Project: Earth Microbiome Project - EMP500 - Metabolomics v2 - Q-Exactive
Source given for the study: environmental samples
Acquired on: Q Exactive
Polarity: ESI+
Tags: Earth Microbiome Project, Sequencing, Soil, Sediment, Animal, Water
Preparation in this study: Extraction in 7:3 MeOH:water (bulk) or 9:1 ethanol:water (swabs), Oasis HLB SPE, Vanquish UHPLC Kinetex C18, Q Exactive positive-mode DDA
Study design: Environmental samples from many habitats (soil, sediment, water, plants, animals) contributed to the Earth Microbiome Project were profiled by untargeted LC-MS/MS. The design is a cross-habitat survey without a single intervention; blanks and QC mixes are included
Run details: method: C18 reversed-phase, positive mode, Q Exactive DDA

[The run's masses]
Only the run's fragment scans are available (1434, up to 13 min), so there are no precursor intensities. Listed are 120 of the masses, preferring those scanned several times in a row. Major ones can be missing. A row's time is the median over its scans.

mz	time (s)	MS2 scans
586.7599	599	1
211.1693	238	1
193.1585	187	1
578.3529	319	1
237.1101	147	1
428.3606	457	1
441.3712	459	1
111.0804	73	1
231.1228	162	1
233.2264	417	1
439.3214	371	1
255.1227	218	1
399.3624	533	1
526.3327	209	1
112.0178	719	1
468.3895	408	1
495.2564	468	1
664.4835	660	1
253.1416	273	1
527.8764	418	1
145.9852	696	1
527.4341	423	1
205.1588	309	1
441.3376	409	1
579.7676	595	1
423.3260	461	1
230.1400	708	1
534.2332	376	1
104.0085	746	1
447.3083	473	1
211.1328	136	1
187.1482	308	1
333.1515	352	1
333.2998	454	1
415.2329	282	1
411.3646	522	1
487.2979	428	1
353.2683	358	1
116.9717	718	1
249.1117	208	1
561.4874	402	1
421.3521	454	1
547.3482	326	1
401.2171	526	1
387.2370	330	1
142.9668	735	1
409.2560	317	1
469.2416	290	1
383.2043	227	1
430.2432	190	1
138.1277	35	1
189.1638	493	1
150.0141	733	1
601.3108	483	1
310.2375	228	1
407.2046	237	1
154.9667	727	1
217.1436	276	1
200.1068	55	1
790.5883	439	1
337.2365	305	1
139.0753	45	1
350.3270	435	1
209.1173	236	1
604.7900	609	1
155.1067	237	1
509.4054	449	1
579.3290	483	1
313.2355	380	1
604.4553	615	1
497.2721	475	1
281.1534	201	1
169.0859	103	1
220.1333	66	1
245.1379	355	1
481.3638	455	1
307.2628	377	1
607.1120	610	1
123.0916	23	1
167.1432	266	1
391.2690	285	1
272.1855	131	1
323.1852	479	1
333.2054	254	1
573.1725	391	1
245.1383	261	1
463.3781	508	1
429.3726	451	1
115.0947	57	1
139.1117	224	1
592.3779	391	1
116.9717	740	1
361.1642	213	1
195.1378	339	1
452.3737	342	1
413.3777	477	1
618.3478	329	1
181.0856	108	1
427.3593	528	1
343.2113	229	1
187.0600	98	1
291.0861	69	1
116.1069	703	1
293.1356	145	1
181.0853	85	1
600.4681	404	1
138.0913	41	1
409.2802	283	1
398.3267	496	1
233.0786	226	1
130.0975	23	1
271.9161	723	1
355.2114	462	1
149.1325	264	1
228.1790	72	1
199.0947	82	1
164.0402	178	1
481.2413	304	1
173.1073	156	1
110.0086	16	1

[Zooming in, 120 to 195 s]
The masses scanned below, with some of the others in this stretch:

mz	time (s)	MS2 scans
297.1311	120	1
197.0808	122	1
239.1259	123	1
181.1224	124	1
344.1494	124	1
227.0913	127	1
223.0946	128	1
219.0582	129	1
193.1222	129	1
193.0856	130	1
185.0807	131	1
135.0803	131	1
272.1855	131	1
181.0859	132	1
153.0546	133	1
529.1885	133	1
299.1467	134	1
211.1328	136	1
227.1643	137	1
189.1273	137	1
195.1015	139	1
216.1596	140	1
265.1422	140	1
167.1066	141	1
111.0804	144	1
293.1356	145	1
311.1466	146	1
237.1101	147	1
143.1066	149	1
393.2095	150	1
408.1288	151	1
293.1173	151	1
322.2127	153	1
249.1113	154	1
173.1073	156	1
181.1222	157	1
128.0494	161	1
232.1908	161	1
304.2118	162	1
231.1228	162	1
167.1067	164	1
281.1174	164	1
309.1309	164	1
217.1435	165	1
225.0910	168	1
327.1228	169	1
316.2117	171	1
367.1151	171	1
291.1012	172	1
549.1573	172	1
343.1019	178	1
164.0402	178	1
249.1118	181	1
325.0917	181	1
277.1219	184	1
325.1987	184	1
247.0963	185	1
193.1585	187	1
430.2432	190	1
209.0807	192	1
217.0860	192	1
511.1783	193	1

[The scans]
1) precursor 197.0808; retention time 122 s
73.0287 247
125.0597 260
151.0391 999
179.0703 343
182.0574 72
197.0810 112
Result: Composition C10H13O4+; not identified further. Confidence 1.00.
Annotated peaks:
- 197.0810 C10H13O4+ precursor
- 179.0703 C10H11O3+
- 151.0391 C8H7O3+
- 125.0597 C7H9O2+
- 73.0287 C3H5O2+

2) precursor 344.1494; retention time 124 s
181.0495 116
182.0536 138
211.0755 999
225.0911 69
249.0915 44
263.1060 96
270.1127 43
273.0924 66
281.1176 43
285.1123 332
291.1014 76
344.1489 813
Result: Tentative composition C19H22NO5+. Confidence 0.79.
Annotated peaks:
- 344.1489 C19H22NO5+ precursor
- 291.1014 C19H15O3+
- 285.1123 C17H17O4+
- 281.1176 C18H17O3+
- 270.1127 C16H16NO3+
- 263.1060 C18H15O2+
- 249.0915 C17H13O2+
- 225.0911 C15H13O2+
- 211.0755 C14H11O2+
- 181.0495 C9H9O4+

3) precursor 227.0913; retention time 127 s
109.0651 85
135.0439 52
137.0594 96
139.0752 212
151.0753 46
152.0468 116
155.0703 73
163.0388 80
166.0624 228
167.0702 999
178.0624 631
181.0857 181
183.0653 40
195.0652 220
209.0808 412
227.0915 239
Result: Ion C11H15O5+, likely [M+H]+ of C11H14O5; structure open. Confidence 0.82.
Annotated peaks:
- 227.0915 C11H15O5+ precursor
- 209.0808 C11H13O4+
- 195.0652 C10H11O4+
- 183.0653 C9H11O4+
- 181.0857 C10H13O3+
- 178.0624 C10H10O3+•
- 167.0702 C9H11O3+
- 166.0624 C9H10O3+•
- 163.0388 C9H7O3+
- 155.0703 C8H11O3+
- 152.0468 C8H8O3+•
- 151.0753 C9H11O2+
- 139.0752 C8H11O2+
- 137.0594 C8H9O2+
- 135.0439 C8H7O2+
- 109.0651 C7H9O+

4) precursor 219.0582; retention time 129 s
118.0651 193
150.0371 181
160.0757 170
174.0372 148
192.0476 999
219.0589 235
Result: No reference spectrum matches. Candidate ion formulas, none certain: C11H11N2OS+, score 0.90. If right, neutral C11H10N2OS, [M+H]+. Under C11H11N2OS+: fragments: 192.0476 C10H10NOS+, 174.0372 C10H8NS+, 160.0757 C10H10NO+, 150.0371 C8H8NS+, 118.0651 C8H8N+. Precursor loses HCN to 192.0476, CH3NO to 174.0372.

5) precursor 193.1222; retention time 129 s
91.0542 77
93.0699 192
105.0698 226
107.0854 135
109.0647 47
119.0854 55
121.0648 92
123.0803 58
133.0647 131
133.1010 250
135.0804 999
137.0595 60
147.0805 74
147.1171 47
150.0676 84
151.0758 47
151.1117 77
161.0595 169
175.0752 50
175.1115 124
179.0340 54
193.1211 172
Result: Composition C12H17O2+; not identified further. Confidence 1.00.
Annotated peaks:
- 193.1211 C12H17O2+ precursor
- 175.1115 C12H15O+
- 151.1117 C10H15O+
- 151.0758 C9H11O2+
- 147.1171 C11H15+
- 147.0805 C10H11O+
- 137.0595 C8H9O2+
- 135.0804 C9H11O+
- 133.1010 C10H13+
- 133.0647 C9H9O+
- 123.0803 C8H11O+
- 121.0648 C8H9O+
- 119.0854 C9H11+
- 109.0647 C7H9O+
- 107.0854 C8H11+
- 105.0698 C8H9+
- 93.0699 C7H9+
- 91.0542 C7H7+

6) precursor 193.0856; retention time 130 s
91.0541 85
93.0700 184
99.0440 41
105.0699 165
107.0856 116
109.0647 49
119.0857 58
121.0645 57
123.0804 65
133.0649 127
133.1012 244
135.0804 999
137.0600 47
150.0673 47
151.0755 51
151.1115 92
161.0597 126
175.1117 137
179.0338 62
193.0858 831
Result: Composition C11H13O3+; not identified further. Confidence 1.00.
Annotated peaks:
- 193.0858 C11H13O3+ precursor
- 161.0597 C10H9O2+
- 151.0755 C9H11O2+
- 137.0600 C8H9O2+
- 135.0804 C9H11O+
- 133.0649 C9H9O+
- 123.0804 C8H11O+
- 121.0645 C8H9O+
- 119.0857 C9H11+
- 109.0647 C7H9O+
- 107.0856 C8H11+
- 105.0699 C8H9+
- 99.0440 C5H7O2+
- 93.0700 C7H9+
- 91.0541 C7H7+

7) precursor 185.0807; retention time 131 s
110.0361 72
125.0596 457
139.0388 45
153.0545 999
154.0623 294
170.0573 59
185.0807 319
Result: 3,4,5-Trimethoxyphenol, C9H12O4, [M+H]+, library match (level 2). SMILES COc1cc(O)cc(OC)c1OC. Belongs to Benzenoids > Phenols.
Annotated peaks:
- 185.0807 C9H13O4+ precursor
- 154.0623 C8H10O3+•
- 153.0545 C8H9O3+
- 139.0388 C7H7O3+
- 125.0596 C7H9O2+

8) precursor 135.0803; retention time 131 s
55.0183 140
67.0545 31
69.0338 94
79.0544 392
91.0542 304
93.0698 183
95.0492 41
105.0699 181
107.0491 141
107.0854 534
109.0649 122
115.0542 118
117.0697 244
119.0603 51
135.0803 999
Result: Composition C9H11O+; not identified further. Confidence 1.00.
Annotated peaks:
- 135.0803 C9H11O+ precursor
- 117.0697 C9H9+
- 109.0649 C7H9O+
- 107.0854 C8H11+
- 107.0491 C7H7O+
- 105.0699 C8H9+
- 95.0492 C6H7O+
- 93.0698 C7H9+
- 91.0542 C7H7+
- 79.0544 C6H7+
- 69.0338 C4H5O+
- 67.0545 C5H7+
- 55.0183 C3H3O+

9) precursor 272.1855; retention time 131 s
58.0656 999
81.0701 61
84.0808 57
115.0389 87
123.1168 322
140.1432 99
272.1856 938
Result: Composition C14H26NO4+; not identified further. Confidence 1.00. Class: Fatty Acyls.
Annotated peaks:
- 272.1856 C14H26NO4+ precursor
- 140.1432 C9H18N+
- 123.1168 C9H15+
- 115.0389 C5H7O3+
- 84.0808 C5H10N+
- 81.0701 C6H9+
- 58.0656 C3H8N+

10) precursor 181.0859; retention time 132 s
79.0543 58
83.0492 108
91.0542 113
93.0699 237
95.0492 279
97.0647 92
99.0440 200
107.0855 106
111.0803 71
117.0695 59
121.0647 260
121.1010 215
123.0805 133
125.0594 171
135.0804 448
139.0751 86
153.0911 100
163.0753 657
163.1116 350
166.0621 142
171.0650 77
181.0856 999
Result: Composition C10H13O3+; not identified further. Confidence 1.00.
Annotated peaks:
- 181.0856 C10H13O3+ precursor
- 166.0621 C9H10O3+•
- 163.0753 C10H11O2+
- 153.0911 C9H13O2+
- 139.0751 C8H11O2+
- 135.0804 C9H11O+
- 125.0594 C7H9O2+
- 123.0805 C8H11O+
- 121.0647 C8H9O+
- 117.0695 C9H9+
- 111.0803 C7H11O+
- 107.0855 C8H11+
- 99.0440 C5H7O2+
- 97.0647 C6H9O+
- 95.0492 C6H7O+
- 93.0699 C7H9+
- 91.0542 C7H7+
- 83.0492 C5H7O+
- 79.0543 C6H7+

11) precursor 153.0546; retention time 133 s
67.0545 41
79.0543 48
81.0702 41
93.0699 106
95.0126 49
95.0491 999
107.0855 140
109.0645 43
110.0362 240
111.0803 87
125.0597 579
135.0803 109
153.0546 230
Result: Composition C8H9O3+; not identified further. Possibly formed in the source. Confidence 1.00.
Annotated peaks:
- 153.0546 C8H9O3+ precursor
- 125.0597 C7H9O2+
- 110.0362 C6H6O2+•
- 109.0645 C7H9O+
- 95.0491 C6H7O+
- 95.0126 C5H3O2+
- 81.0702 C6H9+
- 79.0543 C6H7+
- 67.0545 C5H7+

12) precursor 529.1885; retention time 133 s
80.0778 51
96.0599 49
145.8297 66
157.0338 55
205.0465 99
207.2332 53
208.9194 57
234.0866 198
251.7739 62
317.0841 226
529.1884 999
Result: Ion C22H34NaO13+, likely [M+Na]+ of C22H34O13; structure open. Confidence 0.90.
Annotated peaks:
- 529.1884 C22H34NaO13+ precursor
- 317.0841 C11H18NaO9+
- 234.0866 C11H15NaO4+•
- 205.0465 C9H10NaO4+

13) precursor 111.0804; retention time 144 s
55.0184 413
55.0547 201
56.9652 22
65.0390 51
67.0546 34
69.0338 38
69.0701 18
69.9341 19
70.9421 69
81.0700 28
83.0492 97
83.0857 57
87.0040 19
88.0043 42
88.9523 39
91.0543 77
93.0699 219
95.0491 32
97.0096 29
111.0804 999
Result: Composition C7H11O+; not identified further. Confidence 1.00.
Annotated peaks:
- 111.0804 C7H11O+ precursor
- 95.0491 C6H7O+
- 93.0699 C7H9+
- 83.0857 C6H11+
- 83.0492 C5H7O+
- 81.0700 C6H9+
- 69.0701 C5H9+
- 69.0338 C4H5O+
- 67.0546 C5H7+
- 65.0390 C5H5+
- 55.0547 C4H7+
- 55.0184 C3H3O+

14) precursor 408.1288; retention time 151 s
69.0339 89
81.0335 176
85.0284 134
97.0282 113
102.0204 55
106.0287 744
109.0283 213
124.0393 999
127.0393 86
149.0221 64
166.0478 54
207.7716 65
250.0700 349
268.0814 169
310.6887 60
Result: Ion C19H22NO9+, likely [M+H]+ of C19H21NO9; structure open. Confidence 0.99.
Structure candidates for C19H21NO9 [M+H]+, most likely first:
- 0.10 COc1cc(O)ccc1OC1OC(COC(=O)c2cccnc2)C(O)C(O)C1O (in silico)
- 0.04 COc1cc(OC2OC(COC(=O)c3cccnc3)C(O)C(O)C2O)ccc1O (in silico)
- 0.86 something else
Annotated peaks:
- 268.0814 C12H14NO6+
- 250.0700 C12H12NO5+
- 127.0393 C6H7O3+
- 124.0393 C6H6NO2+
- 109.0283 C6H5O2+
- 106.0287 C6H4NO+
- 97.0282 C5H5O2+
- 85.0284 C4H5O2+
- 81.0335 C5H5O+
- 69.0339 C4H5O+

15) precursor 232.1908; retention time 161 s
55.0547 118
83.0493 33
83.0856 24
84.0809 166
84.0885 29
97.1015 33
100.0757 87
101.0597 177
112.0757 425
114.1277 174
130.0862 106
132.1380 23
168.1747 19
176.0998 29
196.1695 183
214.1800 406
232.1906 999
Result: Ion C12H26NO3+, likely [M+H]+ of C12H25NO3; structure open. Confidence 0.99.
Annotated peaks:
- 232.1906 C12H26NO3+ precursor
- 214.1800 C12H24NO2+
- 196.1695 C12H22NO+
- 168.1747 C11H22N+
- 132.1380 C7H18NO+
- 130.0862 C6H12NO2+
- 114.1277 C7H16N+
- 112.0757 C6H10NO+
- 101.0597 C5H9O2+
- 100.0757 C5H10NO+
- 97.1015 C7H13+
- 84.0809 C5H10N+
- 83.0856 C6H11+
- 83.0493 C5H7O+
- 55.0547 C4H7+

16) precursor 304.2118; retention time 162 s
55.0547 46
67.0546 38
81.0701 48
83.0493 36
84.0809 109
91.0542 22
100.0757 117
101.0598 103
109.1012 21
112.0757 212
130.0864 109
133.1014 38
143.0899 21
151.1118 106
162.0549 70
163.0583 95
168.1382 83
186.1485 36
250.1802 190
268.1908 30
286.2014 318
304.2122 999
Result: Ion C15H30NO5+, likely [M+H]+ of C15H29NO5; structure open. Confidence 0.97. Class: Fatty Acyls.
Structure candidates for C15H29NO5 [M+H]+, most likely first:
- 0.11 O=C(O)CCCCCCCC(O)CNCCCCC(=O)O (in silico)
- 0.89 something else
Annotated peaks:
- 304.2122 C15H30NO5+ precursor
- 286.2014 C15H28NO4+
- 268.1908 C15H26NO3+
- 250.1802 C15H24NO2+
- 186.1485 C10H20NO2+
- 168.1382 C10H18NO+
- 151.1118 C10H15O+
- 133.1014 C10H13+
- 130.0864 C6H12NO2+
- 112.0757 C6H10NO+
- 109.1012 C8H13+
- 101.0598 C5H9O2+
- 100.0757 C5H10NO+
- 91.0542 C7H7+
- 84.0809 C5H10N+
- 83.0493 C5H7O+
- 81.0701 C6H9+
- 67.0546 C5H7+
- 55.0547 C4H7+

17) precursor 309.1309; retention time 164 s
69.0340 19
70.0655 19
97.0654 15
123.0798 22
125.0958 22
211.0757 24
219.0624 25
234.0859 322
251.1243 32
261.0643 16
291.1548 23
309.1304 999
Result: Ion C14H22NaO6+, likely [M+Na]+ of C14H22O6; structure open. Confidence 0.93.
Structure candidates for C14H22O6 [M+Na]+, most likely first:
- 0.50 COc1cc(CCCO)cc(OC)c1OC(CO)CO
- 0.50 something else
Annotated peaks:
- 309.1304 C14H22NaO6+ precursor
- 234.0859 C11H15NaO4+•
- 219.0624 C10H12NaO4+
- 125.0958 C8H13O+
- 123.0798 C8H11O+
- 97.0654 C6H9O+
- 69.0340 C4H5O+

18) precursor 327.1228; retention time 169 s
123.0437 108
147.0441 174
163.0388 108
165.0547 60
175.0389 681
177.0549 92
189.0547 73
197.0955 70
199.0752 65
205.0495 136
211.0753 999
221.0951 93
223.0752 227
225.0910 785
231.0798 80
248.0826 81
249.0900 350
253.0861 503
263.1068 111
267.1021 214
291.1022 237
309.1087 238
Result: Composition C19H19O5+; not identified further. Confidence 0.99.
Annotated peaks:
- 291.1022 C19H15O3+
- 267.1021 C17H15O3+
- 263.1068 C18H15O2+
- 253.0861 C16H13O3+
- 249.0900 C17H13O2+
- 231.0798 C17H11O+
- 225.0910 C15H13O2+
- 223.0752 C15H11O2+
- 221.0951 C16H13O+
- 211.0753 C14H11O2+
- 205.0495 C11H9O4+
- 199.0752 C13H11O2+
- 197.0955 C14H13O+
- 189.0547 C11H9O3+
- 177.0549 C10H9O3+
- 175.0389 C10H7O3+
- 165.0547 C9H9O3+
- 163.0388 C9H7O3+
- 147.0441 C9H7O2+
- 123.0437 C7H7O2+

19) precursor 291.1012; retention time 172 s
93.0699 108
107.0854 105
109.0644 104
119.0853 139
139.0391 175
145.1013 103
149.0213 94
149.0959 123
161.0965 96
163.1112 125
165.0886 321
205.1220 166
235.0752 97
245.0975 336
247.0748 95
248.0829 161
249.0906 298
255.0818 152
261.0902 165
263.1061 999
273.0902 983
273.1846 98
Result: Composition C19H15O3+; not identified further. Confidence 1.00.
Annotated peaks:
- 273.0902 C19H13O2+
- 263.1061 C18H15O2+
- 261.0902 C18H13O2+
- 249.0906 C17H13O2+
- 248.0829 C17H12O2+•
- 247.0748 C17H11O2+
- 235.0752 C16H11O2+
- 139.0391 C7H7O3+
- 109.0644 C7H9O+
- 93.0699 C7H9+

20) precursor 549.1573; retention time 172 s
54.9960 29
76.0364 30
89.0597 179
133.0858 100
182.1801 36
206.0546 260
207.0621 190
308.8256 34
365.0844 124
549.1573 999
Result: Ion C24H30NaO13+, likely [M+Na]+ of C24H30O13; structure open. Confidence 0.98.
Structure candidates for C24H30O13 [M+Na]+, most likely first:
- 0.16 COc1cc(C(=O)OCC2OC(Oc3c(OC)cc(CO)cc3OC)C(O)C(O)C2O)cc(OC)c1O (in silico)
- 0.07 COc1cc(C(=O)OCC2OC(Oc3cc(OC)c(OC)c(OC)c3)C(O)C(O)C2O)cc(OC)c1O
- 0.03 COc1cc(OC)c(OC2OC(COC(=O)c3cc(OC)c(O)c(OC)c3)C(O)C(O)C2O)c(OC)c1 (in silico)
- 0.74 something else
Annotated peaks:
- 549.1573 C24H30NaO13+ precursor
- 365.0844 C15H18NaO9+
- 207.0621 C9H12NaO4+
- 206.0546 C9H11NaO4+•
- 133.0858 C6H13O3+
- 89.0597 C4H9O2+

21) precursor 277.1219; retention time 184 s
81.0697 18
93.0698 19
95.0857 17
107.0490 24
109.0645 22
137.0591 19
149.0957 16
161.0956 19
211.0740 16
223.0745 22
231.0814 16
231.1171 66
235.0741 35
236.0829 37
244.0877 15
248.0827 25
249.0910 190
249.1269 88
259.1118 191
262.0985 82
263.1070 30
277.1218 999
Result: Composition C19H17O2+; not identified further. Confidence 1.00.
Structure candidates for C19H18O3 [M+H-H2O]+, most likely first:
- 0.06 CC12c3ccc4c(c3C(=O)c3occ(c31)CCC2O)CCC4
- 0.04 O=C1C=CCCc2ccc(O)c(c2)-c2cc(ccc2O)CC1
- 0.90 something else
Annotated peaks:
- 277.1218 C19H17O2+ precursor
- 263.1070 C18H15O2+
- 262.0985 C18H14O2+•
- 259.1118 C19H15O+
- 249.1269 C18H17O+
- 249.0910 C17H13O2+
- 248.0827 C17H12O2+•
- 236.0829 C16H12O2+•
- 231.1171 C18H15+
- 231.0814 C17H11O+
- 223.0745 C15H11O2+
- 161.0956 C11H13O+
- 137.0591 C8H9O2+
- 109.0645 C7H9O+
- 107.0490 C7H7O+
- 95.0857 C7H11+
- 93.0698 C7H9+
- 81.0697 C6H9+

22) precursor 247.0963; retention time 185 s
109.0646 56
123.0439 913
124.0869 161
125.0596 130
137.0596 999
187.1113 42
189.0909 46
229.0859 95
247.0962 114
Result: Ion C14H15O4+, likely [M+H]+ of C14H14O4; structure open. Confidence 0.94.
Structure candidates for C14H14O4 [M+H]+, most likely first:
- 0.14 5-[2-(3,5-dihydroxyphenyl)ethyl]benzene-1,3-diol, Oc1cc(O)cc(CCc2cc(O)cc(O)c2)c1
- 0.10 4-[2-(3,5-dihydroxyphenyl)ethyl]benzene-1,3-diol, Oc1cc(O)cc(CCc2ccc(O)cc2O)c1
- 0.08 Oc1cc(O)cc(CCc2ccc(O)c(O)c2)c1
- 0.68 something else
Annotated peaks:
- 247.0962 C14H15O4+ precursor
- 229.0859 C14H13O3+
- 189.0909 C12H13O2+
- 137.0596 C8H9O2+
- 125.0596 C7H9O2+
- 123.0439 C7H7O2+
- 109.0646 C7H9O+

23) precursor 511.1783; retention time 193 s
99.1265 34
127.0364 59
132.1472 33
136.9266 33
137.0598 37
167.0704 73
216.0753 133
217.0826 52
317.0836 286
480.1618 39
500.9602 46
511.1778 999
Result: Ion C22H32NaO12+, likely [M+Na]+ of C22H32O12; structure open. Confidence 0.91. Class: Organooxygen compounds.
Structure candidates for C22H32O12 [M+Na]+, most likely first:
- 0.06 C=CCc1cc(OC)c(OC2OC(COC3OCC(O)(CO)C3O)C(O)C(O)C2O)c(OC)c1 (in silico)
- 0.04 CC=Cc1cc(OC)c(OC2OC(COC3OCC(O)C(O)C3O)C(O)C(O)C2O)c(OC)c1
- 0.90 something else
Annotated peaks:
- 511.1778 C22H32NaO12+ precursor
- 317.0836 C11H18NaO9+
- 217.0826 C11H14NaO3+
- 216.0753 C11H13NaO3+•
- 167.0704 C9H11O3+
- 137.0598 C8H9O2+
- 127.0364 C4H8NaO3+

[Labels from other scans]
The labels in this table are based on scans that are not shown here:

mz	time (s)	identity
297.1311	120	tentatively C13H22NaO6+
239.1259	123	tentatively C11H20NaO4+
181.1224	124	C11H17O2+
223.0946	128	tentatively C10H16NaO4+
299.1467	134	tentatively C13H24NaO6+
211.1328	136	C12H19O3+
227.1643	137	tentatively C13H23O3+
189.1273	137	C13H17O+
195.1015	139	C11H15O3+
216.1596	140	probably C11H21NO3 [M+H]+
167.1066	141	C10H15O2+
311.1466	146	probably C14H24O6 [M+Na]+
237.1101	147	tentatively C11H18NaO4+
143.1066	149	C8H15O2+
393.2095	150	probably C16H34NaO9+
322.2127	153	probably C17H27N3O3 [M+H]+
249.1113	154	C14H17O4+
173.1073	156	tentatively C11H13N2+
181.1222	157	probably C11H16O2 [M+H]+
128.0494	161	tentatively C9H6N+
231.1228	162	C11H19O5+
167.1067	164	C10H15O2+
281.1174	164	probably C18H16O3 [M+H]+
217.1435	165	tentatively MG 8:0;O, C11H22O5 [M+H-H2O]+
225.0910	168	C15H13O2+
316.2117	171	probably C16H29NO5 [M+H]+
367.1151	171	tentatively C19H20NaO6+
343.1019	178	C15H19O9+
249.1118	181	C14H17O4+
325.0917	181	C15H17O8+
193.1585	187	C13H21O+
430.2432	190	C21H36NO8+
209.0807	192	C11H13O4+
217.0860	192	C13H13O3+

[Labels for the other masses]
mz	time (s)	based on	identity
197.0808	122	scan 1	C10H13O4+
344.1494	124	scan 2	tentatively C19H22NO5+
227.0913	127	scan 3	probably C11H14O5 [M+H]+
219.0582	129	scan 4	unassigned
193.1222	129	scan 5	C12H17O2+
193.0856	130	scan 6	C11H13O3+
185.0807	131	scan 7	putatively 3,4,5-Trimethoxyphenol, C9H12O4 [M+H]+
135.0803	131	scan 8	C9H11O+
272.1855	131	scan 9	C14H26NO4+
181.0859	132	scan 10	C10H13O3+
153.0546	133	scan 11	C8H9O3+
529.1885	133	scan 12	probably C22H34O13 [M+Na]+
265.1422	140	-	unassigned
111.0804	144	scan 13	C7H11O+
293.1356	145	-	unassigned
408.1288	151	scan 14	probably C19H21NO9 [M+H]+
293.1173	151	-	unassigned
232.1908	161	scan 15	probably C12H25NO3 [M+H]+
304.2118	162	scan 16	probably C15H29NO5 [M+H]+
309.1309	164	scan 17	probably C14H22O6 [M+Na]+
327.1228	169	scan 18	C19H19O5+
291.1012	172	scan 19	C19H15O3+
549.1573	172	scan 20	probably C24H30O13 [M+Na]+
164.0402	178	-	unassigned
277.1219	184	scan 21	C19H17O2+
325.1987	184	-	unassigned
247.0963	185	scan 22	probably C14H14O4 [M+H]+
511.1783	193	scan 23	probably C22H32O12 [M+Na]+